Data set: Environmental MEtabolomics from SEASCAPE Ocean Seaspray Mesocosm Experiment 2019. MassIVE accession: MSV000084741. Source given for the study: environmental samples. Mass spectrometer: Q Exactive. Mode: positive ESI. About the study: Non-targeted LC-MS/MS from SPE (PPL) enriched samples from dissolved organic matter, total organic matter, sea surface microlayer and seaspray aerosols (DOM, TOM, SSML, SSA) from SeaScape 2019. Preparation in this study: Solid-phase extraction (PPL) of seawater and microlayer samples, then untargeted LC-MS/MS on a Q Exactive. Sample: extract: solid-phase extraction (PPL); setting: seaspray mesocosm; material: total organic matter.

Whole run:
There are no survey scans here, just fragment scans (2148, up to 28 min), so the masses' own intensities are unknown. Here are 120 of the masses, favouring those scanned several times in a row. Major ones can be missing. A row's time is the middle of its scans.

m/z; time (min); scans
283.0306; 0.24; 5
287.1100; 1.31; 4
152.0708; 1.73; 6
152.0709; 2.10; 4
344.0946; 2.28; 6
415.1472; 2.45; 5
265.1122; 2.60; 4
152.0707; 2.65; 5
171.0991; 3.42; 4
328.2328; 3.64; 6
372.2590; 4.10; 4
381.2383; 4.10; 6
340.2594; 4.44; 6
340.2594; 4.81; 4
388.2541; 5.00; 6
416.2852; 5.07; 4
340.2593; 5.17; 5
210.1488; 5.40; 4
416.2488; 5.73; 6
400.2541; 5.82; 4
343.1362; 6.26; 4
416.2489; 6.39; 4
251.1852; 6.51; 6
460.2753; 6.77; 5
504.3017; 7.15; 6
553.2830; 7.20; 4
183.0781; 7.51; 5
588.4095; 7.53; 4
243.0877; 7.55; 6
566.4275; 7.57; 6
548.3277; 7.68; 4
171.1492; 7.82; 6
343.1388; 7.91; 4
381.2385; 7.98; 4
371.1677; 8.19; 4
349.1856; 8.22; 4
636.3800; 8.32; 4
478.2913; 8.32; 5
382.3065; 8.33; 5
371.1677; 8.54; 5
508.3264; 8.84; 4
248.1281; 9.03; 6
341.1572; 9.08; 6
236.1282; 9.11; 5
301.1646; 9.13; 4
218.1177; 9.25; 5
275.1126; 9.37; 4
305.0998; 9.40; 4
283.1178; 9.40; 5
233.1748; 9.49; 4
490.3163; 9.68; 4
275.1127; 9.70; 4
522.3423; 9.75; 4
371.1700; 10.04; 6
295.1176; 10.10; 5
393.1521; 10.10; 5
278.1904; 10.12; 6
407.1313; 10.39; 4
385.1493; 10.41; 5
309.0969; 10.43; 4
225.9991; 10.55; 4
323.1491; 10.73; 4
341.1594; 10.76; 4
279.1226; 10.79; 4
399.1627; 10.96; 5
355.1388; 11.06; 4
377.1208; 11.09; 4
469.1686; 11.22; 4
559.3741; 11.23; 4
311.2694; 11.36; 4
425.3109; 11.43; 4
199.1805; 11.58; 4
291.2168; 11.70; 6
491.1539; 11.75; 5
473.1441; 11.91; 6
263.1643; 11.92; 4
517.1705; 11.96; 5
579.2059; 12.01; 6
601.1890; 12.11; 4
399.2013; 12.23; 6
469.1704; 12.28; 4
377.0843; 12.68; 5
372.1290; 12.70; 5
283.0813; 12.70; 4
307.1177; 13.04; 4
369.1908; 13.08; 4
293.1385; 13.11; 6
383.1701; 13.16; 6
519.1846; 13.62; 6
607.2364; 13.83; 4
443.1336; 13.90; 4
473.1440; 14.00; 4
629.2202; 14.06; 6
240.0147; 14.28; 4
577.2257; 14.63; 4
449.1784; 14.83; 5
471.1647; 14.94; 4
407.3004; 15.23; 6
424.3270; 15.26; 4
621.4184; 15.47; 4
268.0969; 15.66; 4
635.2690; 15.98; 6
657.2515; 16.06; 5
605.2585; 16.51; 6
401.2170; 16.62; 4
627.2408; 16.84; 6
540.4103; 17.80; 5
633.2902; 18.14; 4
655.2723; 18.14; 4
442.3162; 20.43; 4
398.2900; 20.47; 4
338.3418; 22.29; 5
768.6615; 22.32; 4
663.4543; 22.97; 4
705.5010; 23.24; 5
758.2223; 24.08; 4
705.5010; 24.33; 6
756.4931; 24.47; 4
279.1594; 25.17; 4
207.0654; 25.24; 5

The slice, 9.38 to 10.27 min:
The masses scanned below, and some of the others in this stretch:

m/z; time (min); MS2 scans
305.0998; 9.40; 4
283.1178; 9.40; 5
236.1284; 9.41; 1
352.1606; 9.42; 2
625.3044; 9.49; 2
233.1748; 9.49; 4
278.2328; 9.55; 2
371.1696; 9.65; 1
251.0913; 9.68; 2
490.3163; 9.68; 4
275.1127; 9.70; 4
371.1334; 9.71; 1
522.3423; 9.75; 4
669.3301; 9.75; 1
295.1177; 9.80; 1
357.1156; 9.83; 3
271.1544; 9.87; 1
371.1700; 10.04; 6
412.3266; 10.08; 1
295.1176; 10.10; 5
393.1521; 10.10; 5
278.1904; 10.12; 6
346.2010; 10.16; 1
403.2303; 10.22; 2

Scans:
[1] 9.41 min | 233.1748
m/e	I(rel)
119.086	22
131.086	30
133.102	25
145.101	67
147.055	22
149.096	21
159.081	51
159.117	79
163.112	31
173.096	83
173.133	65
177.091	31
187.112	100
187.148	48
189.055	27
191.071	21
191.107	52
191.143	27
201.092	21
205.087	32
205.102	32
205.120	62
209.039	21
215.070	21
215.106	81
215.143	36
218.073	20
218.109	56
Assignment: Unknown.

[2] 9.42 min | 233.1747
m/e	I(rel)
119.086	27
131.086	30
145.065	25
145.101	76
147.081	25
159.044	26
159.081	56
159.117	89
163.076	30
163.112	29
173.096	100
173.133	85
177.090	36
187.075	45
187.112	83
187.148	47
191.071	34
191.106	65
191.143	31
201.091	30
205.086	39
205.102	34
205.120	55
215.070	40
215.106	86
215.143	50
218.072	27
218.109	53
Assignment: Unassigned.

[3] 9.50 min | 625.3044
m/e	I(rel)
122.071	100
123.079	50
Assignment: Tentative composition C26H50NaO15+. Another ion of the same compound would help confirm this. Confidence 0.73.

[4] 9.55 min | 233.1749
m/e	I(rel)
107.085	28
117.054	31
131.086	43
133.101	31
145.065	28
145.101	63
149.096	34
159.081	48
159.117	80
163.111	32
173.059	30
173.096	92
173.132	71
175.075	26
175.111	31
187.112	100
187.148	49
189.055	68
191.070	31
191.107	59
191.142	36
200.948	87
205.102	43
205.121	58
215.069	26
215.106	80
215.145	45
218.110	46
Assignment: Small ions: 117.054 C5H9O3+.

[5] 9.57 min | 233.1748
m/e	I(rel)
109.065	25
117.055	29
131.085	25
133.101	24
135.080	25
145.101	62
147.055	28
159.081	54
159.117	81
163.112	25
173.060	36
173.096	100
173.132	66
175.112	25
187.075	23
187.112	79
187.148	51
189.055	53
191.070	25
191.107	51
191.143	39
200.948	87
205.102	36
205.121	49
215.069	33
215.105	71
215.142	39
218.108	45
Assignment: Small ions: 117.055 C5H9O3+.

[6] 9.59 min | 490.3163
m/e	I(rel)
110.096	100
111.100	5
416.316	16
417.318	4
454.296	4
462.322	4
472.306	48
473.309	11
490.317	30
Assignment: Ion formula C28H44NO6+; adduct and structure open. Confidence 1.00.
Assigned peaks: 110.096 = C7H12N+; 416.316 = C26H42NO3+; 454.296 = C28H40NO4+; 472.306 = C28H42NO5+; 490.317 = C28H44NO6+ (precursor)

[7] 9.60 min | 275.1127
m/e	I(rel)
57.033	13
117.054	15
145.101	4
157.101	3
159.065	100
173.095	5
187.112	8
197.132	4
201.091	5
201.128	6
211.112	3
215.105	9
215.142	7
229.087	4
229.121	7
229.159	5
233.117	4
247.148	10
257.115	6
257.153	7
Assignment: Tentative composition C12H19O7+. Confidence 0.57.
Assigned peaks: 57.033 = C3H5O+; 117.054 = C5H9O3+; 159.065 = C7H11O4+
Chance of each structure for C12H18O7 [M+H]+: 2,3-diacetyloxypropyl 4-oxopentanoate, CC(=O)CCC(=O)OCC(COC(C)=O)OC(C)=O, p=0.09; CC(=O)CCC(=O)OC(COC(C)=O)COC(C)=O (in silico), p=0.08; other, p=0.83

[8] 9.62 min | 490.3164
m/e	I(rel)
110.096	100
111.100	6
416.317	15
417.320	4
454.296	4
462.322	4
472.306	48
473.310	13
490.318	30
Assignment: Ion formula C28H44NO6+; adduct and structure open. Confidence 1.00.
Assigned peaks: 110.096 = C7H12N+; 416.317 = C26H42NO3+; 454.296 = C28H40NO4+; 472.306 = C28H42NO5+; 490.318 = C28H44NO6+ (precursor)

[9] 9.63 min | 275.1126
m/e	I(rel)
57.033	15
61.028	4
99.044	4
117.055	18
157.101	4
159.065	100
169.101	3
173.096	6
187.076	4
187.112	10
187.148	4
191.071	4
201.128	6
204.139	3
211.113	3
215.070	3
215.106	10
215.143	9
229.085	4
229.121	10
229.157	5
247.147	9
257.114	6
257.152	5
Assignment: Tentative composition C12H19O7+. Confidence 0.57.
Assigned peaks: 57.033 = C3H5O+; 99.044 = C5H7O2+; 117.055 = C5H9O3+; 159.065 = C7H11O4+; 191.071 = C11H11O3+
Chance of each structure for C12H18O7 [M+H]+: 2,3-diacetyloxypropyl 4-oxopentanoate, CC(=O)CCC(=O)OCC(COC(C)=O)OC(C)=O, p=0.09; CC(=O)CCC(=O)OC(COC(C)=O)COC(C)=O (in silico), p=0.08; other, p=0.83

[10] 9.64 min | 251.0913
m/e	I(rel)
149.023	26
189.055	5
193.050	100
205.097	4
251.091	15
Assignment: Ion formula C13H15O5+; adduct and structure open. Confidence 0.99. Class: Benzene and substituted derivatives.
Assigned peaks: 149.023 = C8H5O3+; 189.055 = C11H9O3+; 193.050 = C10H9O4+; 251.091 = C13H15O5+ (precursor)

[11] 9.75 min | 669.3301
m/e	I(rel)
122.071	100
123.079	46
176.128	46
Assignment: Ion formula C28H54NaO16+; adduct and structure open. Another ion of the same compound would help confirm this.

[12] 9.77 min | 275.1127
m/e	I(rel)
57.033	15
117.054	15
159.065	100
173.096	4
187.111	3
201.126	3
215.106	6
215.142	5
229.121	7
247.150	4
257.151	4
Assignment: Tentative composition C12H19O7+. Confidence 0.57.
Assigned peaks: 57.033 = C3H5O+; 117.054 = C5H9O3+; 159.065 = C7H11O4+
Chance of each structure for C12H18O7 [M+H]+: 2,3-diacetyloxypropyl 4-oxopentanoate, CC(=O)CCC(=O)OCC(COC(C)=O)OC(C)=O, p=0.09; CC(=O)CCC(=O)OC(COC(C)=O)COC(C)=O (in silico), p=0.08; other, p=0.83

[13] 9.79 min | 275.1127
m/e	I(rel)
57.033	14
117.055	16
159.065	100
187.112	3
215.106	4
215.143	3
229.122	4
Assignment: Tentative composition C12H19O7+. Confidence 0.57.
Assigned peaks: 57.033 = C3H5O+; 117.055 = C5H9O3+; 159.065 = C7H11O4+
Chance of each structure for C12H18O7 [M+H]+: 2,3-diacetyloxypropyl 4-oxopentanoate, CC(=O)CCC(=O)OCC(COC(C)=O)OC(C)=O, p=0.09; CC(=O)CCC(=O)OC(COC(C)=O)COC(C)=O (in silico), p=0.08; other, p=0.83

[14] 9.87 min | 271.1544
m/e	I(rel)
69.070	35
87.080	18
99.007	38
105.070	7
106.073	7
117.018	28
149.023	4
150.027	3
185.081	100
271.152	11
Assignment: Tentative composition C14H23O5+. Confidence 0.57.
Assigned peaks: 69.070 = C5H9+; 87.080 = C5H11O+; 99.007 = C4H3O3+; 105.070 = C8H9+; 117.018 = C4H5O4+; 185.081 = C9H13O4+; 271.152 = C14H23O5+ (precursor)

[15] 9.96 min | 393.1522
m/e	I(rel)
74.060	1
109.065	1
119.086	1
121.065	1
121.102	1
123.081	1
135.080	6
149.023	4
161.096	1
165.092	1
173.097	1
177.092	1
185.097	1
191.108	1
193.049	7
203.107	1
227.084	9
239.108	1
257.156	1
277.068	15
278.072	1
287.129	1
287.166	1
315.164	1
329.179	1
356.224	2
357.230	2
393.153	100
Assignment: Tentative composition C18H26NaO8+. Confidence 0.51.
Assigned peaks: 109.065 = C7H9O+; 119.086 = C9H11+; 121.065 = C8H9O+; 121.102 = C9H13+; 123.081 = C8H11O+; 135.080 = C9H11O+; 149.023 = C8H5O3+; 161.096 = C11H13O+; 165.092 = C10H13O2+; 173.097 = C12H13O+; 177.092 = C11H13O2+; 185.097 = C13H13O+; 193.049 = C10H9O4+; 203.107 = C13H15O2+; 277.068 = C12H14NaO6+; 393.153 = C18H26NaO8+ (precursor)

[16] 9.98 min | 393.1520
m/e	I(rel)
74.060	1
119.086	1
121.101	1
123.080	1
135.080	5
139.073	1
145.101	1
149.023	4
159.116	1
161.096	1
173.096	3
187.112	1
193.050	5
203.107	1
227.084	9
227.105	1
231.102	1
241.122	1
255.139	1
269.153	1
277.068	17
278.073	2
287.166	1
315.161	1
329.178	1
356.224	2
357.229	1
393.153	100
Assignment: C18H26NaO8+; most likely C18H26O8 as [M+Na]+. No structure assigned. Confidence 0.88. Class: Benzene and substituted derivatives. A better scan would help confirm this.
Assigned peaks: 119.086 = C9H11+; 121.101 = C9H13+; 123.080 = C8H11O+; 135.080 = C9H11O+; 139.073 = C6H12NaO2+; 145.101 = C11H13+; 149.023 = C8H5O3+; 159.116 = C12H15+; 161.096 = C11H13O+; 173.096 = C12H13O+; 187.112 = C13H15O+; 193.050 = C10H9O4+; 203.107 = C13H15O2+; 231.102 = C14H15O3+; 241.122 = C16H17O2+; 255.139 = C17H19O2+; 277.068 = C12H14NaO6+; 393.153 = C18H26NaO8+ (precursor)

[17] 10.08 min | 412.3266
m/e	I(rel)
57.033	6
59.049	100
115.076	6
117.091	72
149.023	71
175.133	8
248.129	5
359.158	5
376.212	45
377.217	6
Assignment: C20H46NO7+; most likely C20H42O7 as [M+NH4]+. No structure assigned. Confidence 0.83. Class: Organooxygen compounds.
Assigned peaks: 57.033 = C3H5O+; 59.049 = C3H7O+; 115.076 = C6H11O2+; 117.091 = C6H13O2+; 175.133 = C9H19O3+

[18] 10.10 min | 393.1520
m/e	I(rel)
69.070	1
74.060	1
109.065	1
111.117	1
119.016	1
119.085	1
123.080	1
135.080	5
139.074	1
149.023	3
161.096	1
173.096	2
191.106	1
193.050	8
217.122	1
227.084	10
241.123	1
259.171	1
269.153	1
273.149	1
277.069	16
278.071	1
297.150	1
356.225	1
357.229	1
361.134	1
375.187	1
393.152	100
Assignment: Tentative composition C18H26NaO8+. Confidence 0.51.
Assigned peaks: 69.070 = C5H9+; 109.065 = C7H9O+; 111.117 = C8H15+; 119.085 = C9H11+; 123.080 = C8H11O+; 135.080 = C9H11O+; 149.023 = C8H5O3+; 161.096 = C11H13O+; 173.096 = C12H13O+; 191.106 = C12H15O2+; 193.050 = C10H9O4+; 217.122 = C14H17O2+; 241.123 = C16H17O2+; 273.149 = C17H21O3+; 277.069 = C12H14NaO6+; 393.152 = C18H26NaO8+ (precursor)

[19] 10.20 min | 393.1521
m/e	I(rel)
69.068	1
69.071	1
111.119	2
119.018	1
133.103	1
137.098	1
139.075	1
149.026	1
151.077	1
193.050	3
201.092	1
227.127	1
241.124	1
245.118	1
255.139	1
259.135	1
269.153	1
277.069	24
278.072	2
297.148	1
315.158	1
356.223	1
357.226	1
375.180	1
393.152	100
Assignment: C18H26NaO8+; most likely C18H26O8 as [M+Na]+. No structure assigned. A better scan would help confirm this. Confidence 0.75.
Assigned peaks: 139.075 = C8H11O2+; 193.050 = C10H9O4+; 277.069 = C12H14NaO6+; 393.152 = C18H26NaO8+ (precursor)

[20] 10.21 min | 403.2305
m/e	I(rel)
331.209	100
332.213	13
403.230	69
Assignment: C18H36NaO8+; most likely C18H36O8 as [M+Na]+. No structure assigned. Confidence 0.85.
Assigned peaks: 331.209 = C15H32NaO6+; 403.230 = C18H36NaO8+ (precursor)

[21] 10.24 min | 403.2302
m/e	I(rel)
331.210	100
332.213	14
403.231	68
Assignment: C18H36NaO8+; most likely C18H36O8 as [M+Na]+. No structure assigned. Confidence 0.85.
Assigned peaks: 331.210 = C15H32NaO6+; 403.231 = C18H36NaO8+ (precursor)

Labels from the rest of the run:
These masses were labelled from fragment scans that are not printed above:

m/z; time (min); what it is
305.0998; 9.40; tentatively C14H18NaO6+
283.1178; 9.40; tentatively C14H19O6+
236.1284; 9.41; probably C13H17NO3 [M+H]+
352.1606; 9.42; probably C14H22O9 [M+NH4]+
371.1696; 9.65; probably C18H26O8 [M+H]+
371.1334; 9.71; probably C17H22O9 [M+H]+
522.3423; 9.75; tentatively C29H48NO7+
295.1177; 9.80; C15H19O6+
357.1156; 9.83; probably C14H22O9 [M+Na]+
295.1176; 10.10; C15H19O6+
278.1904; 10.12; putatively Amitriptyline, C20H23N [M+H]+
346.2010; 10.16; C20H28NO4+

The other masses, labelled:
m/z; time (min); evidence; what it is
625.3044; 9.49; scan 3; tentatively C26H50NaO15+
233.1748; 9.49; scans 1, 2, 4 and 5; unassigned
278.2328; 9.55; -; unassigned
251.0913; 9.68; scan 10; C13H15O5+
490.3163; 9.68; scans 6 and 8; C28H44NO6+
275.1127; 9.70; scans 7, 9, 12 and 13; tentatively C12H19O7+
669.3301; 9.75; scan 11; probably C28H54NaO16+
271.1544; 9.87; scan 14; tentatively C14H23O5+
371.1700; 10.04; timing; probably [M+H]+ of the molecule that gives 393.1521 (C18H26O8)
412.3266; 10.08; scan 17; probably C20H42O7 [M+NH4]+
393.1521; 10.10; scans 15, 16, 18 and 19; probably C18H26O8 [M+Na]+
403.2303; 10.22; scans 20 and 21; probably C18H36O8 [M+Na]+

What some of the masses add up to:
- At 10.10 min, 2 masses probably come from one molecule, C18H26O8: 393.1521 [M+Na]+ and 371.1700 [M+H]+.